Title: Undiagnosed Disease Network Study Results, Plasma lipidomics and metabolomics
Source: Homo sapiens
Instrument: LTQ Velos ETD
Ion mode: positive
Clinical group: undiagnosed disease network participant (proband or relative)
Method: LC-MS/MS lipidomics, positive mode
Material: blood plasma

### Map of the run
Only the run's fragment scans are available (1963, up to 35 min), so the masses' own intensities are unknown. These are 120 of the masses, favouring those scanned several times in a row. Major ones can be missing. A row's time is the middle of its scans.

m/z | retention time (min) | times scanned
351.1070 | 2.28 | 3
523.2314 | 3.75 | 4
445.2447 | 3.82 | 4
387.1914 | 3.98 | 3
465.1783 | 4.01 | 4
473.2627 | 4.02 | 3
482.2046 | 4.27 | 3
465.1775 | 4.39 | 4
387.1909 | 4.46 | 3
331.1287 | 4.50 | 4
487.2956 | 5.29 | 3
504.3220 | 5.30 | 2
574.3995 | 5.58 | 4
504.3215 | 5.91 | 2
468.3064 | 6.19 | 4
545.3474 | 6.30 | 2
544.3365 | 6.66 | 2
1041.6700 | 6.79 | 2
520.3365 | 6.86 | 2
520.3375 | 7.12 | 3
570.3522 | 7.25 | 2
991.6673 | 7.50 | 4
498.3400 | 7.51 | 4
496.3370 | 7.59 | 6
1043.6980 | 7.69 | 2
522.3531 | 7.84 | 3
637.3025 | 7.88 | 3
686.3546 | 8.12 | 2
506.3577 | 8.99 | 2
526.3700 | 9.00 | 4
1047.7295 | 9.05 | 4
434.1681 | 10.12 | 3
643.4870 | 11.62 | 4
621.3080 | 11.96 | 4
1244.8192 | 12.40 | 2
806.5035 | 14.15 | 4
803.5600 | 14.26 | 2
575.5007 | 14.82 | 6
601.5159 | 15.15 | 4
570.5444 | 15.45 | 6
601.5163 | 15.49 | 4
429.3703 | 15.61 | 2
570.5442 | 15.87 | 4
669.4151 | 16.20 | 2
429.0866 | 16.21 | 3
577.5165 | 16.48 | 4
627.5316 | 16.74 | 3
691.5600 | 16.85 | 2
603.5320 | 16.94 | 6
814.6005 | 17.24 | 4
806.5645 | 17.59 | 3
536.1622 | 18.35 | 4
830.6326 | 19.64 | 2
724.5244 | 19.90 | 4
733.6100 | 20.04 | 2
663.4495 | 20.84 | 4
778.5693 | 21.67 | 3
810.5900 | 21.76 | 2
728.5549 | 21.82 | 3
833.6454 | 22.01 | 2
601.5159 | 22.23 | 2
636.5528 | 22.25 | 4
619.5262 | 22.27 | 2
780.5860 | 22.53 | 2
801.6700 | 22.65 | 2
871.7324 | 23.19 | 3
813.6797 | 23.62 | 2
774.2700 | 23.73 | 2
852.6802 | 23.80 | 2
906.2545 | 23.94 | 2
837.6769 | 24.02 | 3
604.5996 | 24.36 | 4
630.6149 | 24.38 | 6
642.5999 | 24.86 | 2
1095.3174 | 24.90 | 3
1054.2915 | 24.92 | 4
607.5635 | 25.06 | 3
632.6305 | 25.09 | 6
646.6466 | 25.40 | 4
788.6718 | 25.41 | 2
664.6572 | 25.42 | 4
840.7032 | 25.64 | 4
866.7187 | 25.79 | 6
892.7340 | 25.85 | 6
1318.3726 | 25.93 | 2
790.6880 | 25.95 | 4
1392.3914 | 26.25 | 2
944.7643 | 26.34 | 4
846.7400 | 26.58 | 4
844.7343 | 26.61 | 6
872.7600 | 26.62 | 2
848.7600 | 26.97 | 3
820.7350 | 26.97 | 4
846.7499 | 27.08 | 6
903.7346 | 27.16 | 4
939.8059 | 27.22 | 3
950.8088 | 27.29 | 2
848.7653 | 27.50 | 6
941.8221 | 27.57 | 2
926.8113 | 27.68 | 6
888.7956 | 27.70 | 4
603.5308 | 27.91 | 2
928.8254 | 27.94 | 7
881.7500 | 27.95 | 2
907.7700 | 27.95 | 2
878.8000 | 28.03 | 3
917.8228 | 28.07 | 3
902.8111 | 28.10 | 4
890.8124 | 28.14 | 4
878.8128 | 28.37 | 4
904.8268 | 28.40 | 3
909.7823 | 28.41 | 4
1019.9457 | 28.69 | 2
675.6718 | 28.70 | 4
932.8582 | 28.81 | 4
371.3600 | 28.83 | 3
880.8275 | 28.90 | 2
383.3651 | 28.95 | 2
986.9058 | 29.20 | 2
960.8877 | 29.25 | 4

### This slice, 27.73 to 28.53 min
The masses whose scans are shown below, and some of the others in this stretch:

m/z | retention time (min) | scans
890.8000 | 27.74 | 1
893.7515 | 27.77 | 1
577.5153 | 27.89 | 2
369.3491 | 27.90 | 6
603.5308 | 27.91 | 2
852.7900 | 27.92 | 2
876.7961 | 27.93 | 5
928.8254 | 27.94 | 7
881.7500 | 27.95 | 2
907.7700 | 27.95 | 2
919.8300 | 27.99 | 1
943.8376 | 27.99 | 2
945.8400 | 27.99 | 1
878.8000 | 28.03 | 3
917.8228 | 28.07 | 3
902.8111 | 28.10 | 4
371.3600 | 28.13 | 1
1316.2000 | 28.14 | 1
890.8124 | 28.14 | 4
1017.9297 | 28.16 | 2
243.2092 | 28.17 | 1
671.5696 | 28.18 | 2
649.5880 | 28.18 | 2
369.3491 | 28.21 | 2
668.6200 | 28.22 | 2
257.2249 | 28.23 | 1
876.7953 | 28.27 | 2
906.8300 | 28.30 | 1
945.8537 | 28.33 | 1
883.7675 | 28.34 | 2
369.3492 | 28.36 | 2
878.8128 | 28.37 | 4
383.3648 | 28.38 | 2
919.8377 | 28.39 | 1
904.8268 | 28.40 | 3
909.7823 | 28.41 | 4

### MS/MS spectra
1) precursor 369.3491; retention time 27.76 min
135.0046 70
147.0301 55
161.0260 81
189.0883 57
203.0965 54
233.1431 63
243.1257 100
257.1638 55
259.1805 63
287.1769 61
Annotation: Ion formula C27H45+; adduct and structure open. This scan alone may not settle the call. Some main peaks are unassigned, so the spectrum may be mixed.

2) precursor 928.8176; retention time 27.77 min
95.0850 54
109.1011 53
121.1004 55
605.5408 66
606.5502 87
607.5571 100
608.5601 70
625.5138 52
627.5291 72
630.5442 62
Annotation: Tentative composition C59H108NO6+. What was isolated is the M+2 isotope of that ion.

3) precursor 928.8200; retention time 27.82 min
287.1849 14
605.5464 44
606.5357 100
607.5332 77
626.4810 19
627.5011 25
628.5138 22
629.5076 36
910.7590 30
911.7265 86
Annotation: Ion formula C59H108NO6+; adduct and structure open. What was isolated is the M+2 isotope of that ion.

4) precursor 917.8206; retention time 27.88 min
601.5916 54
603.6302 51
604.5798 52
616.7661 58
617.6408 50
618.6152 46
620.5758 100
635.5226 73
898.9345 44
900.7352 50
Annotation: Tentative composition C57H109N2O6+. This ion alone may not settle the call.

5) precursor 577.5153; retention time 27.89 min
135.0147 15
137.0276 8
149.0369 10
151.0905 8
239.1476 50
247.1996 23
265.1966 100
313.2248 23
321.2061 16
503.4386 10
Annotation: Ion formula C37H69O4+; adduct and structure open. This scan alone may not settle the call.

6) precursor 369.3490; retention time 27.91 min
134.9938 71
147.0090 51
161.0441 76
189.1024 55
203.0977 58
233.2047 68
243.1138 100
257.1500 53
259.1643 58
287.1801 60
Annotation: Ion formula C27H45+; adduct and structure open. This scan alone may not settle the call. Some main peaks are unassigned, so the spectrum may be mixed.

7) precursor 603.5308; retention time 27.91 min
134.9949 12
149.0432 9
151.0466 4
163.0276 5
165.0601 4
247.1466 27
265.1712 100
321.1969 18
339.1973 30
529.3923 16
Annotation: Tentative composition C39H71O4+. This scan alone may not settle the call. Some main peaks are unassigned, so the spectrum may be mixed.

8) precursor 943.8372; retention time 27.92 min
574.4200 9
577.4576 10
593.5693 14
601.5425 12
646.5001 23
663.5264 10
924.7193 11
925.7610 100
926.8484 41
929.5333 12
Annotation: Tentative composition C59H111N2O6+. This ion alone may not settle the call.

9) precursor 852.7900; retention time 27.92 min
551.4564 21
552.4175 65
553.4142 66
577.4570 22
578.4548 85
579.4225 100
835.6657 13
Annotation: Tentative composition C53H104NO6+. What was isolated is the M+2 isotope of that ion.

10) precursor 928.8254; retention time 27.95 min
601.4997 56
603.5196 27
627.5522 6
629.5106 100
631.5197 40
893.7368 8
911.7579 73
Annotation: Tentative composition C59H110NO6+.

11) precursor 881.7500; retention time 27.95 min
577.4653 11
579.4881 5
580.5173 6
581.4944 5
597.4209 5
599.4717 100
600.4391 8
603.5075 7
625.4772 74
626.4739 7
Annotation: Tentative composition C55H102NaO6+. This scan alone may not settle the call.

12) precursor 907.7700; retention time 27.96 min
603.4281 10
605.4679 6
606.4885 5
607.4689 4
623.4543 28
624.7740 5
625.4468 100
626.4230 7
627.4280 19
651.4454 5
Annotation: Ion formula C57H104NaO6+; adduct and structure open. This scan alone may not settle the call.

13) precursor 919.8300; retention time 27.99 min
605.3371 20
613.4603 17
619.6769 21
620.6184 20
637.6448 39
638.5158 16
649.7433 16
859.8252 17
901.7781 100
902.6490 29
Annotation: Tentative composition C57H109N2O6+. What was isolated is the M+2 isotope of that ion.

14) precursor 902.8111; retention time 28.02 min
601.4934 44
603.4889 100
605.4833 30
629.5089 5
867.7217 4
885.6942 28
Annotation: Ion formula C57H108NO6+; adduct and structure open. This scan alone may not settle the call.

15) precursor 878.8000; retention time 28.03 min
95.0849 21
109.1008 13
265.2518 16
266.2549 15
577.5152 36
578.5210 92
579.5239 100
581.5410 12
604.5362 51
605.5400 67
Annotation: Tentative composition C55H106NO6+. What was isolated is the M+2 isotope of that ion.

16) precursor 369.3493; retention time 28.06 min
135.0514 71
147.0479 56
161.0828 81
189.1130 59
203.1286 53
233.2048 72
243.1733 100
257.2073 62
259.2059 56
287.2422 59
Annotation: Ion formula C27H45+; adduct and structure open. This scan alone may not settle the call. Some main peaks are unassigned, so the spectrum may be mixed.

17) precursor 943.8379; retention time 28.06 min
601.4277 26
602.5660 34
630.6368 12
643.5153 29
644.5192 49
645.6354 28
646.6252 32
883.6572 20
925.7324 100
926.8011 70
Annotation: Tentative composition C59H111N2O6+. This ion alone may not settle the call.

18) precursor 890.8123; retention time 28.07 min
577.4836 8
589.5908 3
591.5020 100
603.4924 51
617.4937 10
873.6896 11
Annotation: Tentative composition C56H108NO6+.

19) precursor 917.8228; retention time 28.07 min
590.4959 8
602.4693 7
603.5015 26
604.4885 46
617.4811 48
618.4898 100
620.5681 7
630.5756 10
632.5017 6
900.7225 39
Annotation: Tentative composition C57H109N2O6+. This scan alone may not settle the call.

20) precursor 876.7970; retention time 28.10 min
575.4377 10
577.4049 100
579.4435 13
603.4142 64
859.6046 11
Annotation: Tentative composition C55H106NO6+. Some main peaks are unassigned, so the spectrum may be mixed.

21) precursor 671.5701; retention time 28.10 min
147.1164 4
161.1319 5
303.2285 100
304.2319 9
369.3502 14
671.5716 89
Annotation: Tentatively the lipid CE 18:2 (C45H76O2, [M+Na]+).
Assigned peaks:
  147.1164 C11H15+
  161.1319 C12H17+
  303.2285 C18H32NaO2+
  369.3502 C27H45+
  671.5716 C45H76NaO2+ precursor

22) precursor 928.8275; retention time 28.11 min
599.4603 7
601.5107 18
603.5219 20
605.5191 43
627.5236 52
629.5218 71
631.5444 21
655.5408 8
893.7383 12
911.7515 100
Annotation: Ion formula C59H110NO6+; adduct and structure open. This scan alone may not settle the call. Some main peaks are unassigned, so the spectrum may be mixed.

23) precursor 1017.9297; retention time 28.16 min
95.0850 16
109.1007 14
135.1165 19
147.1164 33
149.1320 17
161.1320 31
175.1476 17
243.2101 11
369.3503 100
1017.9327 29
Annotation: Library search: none. Formula: undetermined. By mass alone: 161.1320 C12H17+, 149.1320 C11H17+, 147.1164 C11H15+, 135.1165 C10H15+, 109.1007 C8H13+, 95.0850 C7H11+.

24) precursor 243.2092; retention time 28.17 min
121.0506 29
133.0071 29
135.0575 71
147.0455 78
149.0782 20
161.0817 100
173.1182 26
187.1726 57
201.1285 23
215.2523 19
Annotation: Ion formula C18H27+; adduct and structure open. This scan alone may not settle the call. Some main peaks are unassigned, so the spectrum may be mixed.

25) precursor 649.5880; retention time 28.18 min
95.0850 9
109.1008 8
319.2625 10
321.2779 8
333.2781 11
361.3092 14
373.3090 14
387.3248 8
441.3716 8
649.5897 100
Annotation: Comes out with scan 21, and the two masses fit one molecule, C45H76O2, as [M+Na]+ there and [M+H]+ here. The ion is then C45H77O2+.
Assigned peaks:
  95.0850 C7H11+
  109.1008 C8H13+
  319.2625 C21H35O2+
  321.2779 C21H37O2+
  333.2781 C22H37O2+
  361.3092 C24H41O2+
  373.3090 C25H41O2+
  387.3248 C26H43O2+
  441.3716 C30H49O2+
  649.5897 C45H77O2+ precursor

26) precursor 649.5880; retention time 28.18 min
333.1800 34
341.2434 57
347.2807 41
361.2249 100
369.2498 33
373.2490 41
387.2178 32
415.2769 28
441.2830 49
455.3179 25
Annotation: Elutes with scan 21, and together they fit one molecule, C45H76O2, as [M+Na]+ there and [M+H]+ here. So this ion is probably C45H77O2+.

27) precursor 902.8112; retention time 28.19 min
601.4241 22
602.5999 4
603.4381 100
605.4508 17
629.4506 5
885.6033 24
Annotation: Tentative composition C57H108NO6+. This scan alone may not settle the call. Some main peaks are unassigned, so the spectrum may be mixed.

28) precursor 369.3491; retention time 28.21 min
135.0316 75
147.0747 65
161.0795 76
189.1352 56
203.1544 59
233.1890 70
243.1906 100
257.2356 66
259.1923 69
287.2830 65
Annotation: Tentative composition C27H45+. This scan alone may not settle the call. Some main peaks are unassigned, so the spectrum may be mixed.

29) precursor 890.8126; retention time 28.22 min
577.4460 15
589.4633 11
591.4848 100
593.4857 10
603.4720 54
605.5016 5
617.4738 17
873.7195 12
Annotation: Tentative composition C56H108NO6+. This scan alone may not settle the call. Some main peaks are unassigned, so the spectrum may be mixed.

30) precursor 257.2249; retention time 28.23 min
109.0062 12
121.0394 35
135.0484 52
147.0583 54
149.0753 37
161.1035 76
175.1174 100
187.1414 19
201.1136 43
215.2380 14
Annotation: Ion formula C19H29+; adduct and structure open. This scan alone may not settle the call. Some main peaks are unassigned, so the spectrum may be mixed.

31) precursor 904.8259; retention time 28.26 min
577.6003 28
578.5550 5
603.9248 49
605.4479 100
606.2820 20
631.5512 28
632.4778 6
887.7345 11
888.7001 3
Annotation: Tentative composition C57H110NO6+. This scan alone may not settle the call. Some main peaks are unassigned, so the spectrum may be mixed.

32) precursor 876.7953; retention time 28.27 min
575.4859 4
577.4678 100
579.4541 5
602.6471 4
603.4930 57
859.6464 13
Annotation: Tentative composition C55H106NO6+. Class: Glycerolipids. This scan alone may not settle the call.
Assigned peaks:
  577.4678 C35H63NO5+•

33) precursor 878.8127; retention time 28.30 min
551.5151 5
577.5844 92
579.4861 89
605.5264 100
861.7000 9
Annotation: Tentative composition C55H108NO6+.

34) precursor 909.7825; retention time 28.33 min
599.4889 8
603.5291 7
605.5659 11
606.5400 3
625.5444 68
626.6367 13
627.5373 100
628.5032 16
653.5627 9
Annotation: Ion formula C57H106NaO6+; adduct and structure open. This scan alone may not settle the call.

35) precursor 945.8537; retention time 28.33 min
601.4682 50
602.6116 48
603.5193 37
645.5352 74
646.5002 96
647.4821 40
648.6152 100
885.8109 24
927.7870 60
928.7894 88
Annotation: Tentative composition C59H113N2O6+. This ion alone may not settle the call.

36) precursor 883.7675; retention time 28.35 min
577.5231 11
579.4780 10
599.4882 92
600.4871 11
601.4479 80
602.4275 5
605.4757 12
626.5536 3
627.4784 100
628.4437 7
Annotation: Ion formula C55H104NaO6+; adduct and structure open. This scan alone may not settle the call.

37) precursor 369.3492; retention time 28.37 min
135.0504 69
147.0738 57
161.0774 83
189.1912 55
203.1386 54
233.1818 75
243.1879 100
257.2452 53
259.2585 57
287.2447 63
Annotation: Ion formula C27H45+; adduct and structure open. This scan alone may not settle the call. Some main peaks are unassigned, so the spectrum may be mixed.

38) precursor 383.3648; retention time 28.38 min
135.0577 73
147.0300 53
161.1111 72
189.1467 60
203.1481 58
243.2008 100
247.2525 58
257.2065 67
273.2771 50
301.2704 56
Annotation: Ion formula C28H47+; adduct and structure open. This scan alone may not settle the call. Some main peaks are unassigned, so the spectrum may be mixed.

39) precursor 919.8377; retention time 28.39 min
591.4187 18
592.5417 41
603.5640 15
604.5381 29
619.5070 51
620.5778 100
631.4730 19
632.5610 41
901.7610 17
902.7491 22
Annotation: Tentative composition C57H111N2O6+. This ion alone may not settle the call.

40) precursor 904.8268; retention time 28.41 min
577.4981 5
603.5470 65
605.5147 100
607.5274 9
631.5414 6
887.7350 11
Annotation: Tentative composition C57H110NO6+.

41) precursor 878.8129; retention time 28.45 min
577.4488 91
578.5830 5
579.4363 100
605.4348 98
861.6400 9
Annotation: Tentative composition C55H108NO6+. Some main peaks are unassigned, so the spectrum may be mixed.

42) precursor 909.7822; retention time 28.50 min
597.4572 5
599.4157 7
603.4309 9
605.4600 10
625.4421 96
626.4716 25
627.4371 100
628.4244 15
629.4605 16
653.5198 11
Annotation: Ion formula C57H106NaO6+; adduct and structure open. This scan alone may not settle the call.

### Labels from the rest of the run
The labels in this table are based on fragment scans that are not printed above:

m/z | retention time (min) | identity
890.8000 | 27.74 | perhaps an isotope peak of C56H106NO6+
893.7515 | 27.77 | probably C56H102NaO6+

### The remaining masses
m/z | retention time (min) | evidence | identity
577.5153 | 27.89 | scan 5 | probably C37H69O4+
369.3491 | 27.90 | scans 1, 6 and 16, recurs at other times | probably C27H45+ (the spectrum may be mixed) (perhaps background, or a peak's tail)
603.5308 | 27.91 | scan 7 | tentatively C39H71O4+ (the spectrum may be mixed)
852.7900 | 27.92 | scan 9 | perhaps an isotope peak of C53H104NO6+
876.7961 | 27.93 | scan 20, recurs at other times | tentatively C55H106NO6+ (the spectrum may be mixed) (perhaps background, or a peak's tail)
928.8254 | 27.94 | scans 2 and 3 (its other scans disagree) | perhaps an isotope peak of C59H108NO6+
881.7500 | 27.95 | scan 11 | tentatively C55H102NaO6+
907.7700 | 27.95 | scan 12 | probably C57H104NaO6+
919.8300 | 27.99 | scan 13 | perhaps an isotope peak of C57H109N2O6+
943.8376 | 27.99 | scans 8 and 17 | tentatively C59H111N2O6+
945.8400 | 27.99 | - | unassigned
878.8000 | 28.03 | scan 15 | perhaps an isotope peak of C55H106NO6+
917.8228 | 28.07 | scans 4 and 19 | tentatively C57H109N2O6+
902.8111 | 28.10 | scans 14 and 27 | probably C57H108NO6+
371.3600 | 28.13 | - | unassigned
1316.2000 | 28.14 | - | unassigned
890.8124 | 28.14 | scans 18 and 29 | tentatively C56H108NO6+
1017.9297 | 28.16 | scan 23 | unassigned
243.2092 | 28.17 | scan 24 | probably C18H27+ (the spectrum may be mixed)
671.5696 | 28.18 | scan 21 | tentatively CE 18:2, C45H76O2 [M+Na]+
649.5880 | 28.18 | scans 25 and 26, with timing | probably [M+H]+ of the molecule that gives 671.5696 (tentatively CE 18:2)
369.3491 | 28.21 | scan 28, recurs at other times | tentatively C27H45+ (the spectrum may be mixed) (perhaps background, or a peak's tail)
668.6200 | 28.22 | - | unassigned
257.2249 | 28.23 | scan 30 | probably C19H29+ (the spectrum may be mixed)
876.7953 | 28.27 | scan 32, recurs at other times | tentatively C55H106NO6+ (perhaps background, or a peak's tail)
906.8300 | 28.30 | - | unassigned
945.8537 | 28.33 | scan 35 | tentatively C59H113N2O6+
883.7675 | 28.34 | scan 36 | probably C55H104NaO6+
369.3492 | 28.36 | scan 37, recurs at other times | probably C27H45+ (the spectrum may be mixed) (perhaps background, or a peak's tail)
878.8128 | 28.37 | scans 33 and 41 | tentatively C55H108NO6+
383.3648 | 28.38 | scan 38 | probably C28H47+ (the spectrum may be mixed)
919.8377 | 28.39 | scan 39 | tentatively C57H111N2O6+
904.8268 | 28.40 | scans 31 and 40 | tentatively C57H110NO6+ (the spectrum may be mixed)
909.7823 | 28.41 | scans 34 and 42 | probably C57H106NaO6+

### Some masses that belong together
- At 28.18 min, 2 masses probably come from one molecule, tentatively CE 18:2 (C45H76O2): 671.5696 [M+Na]+ and 649.5880 [M+H]+.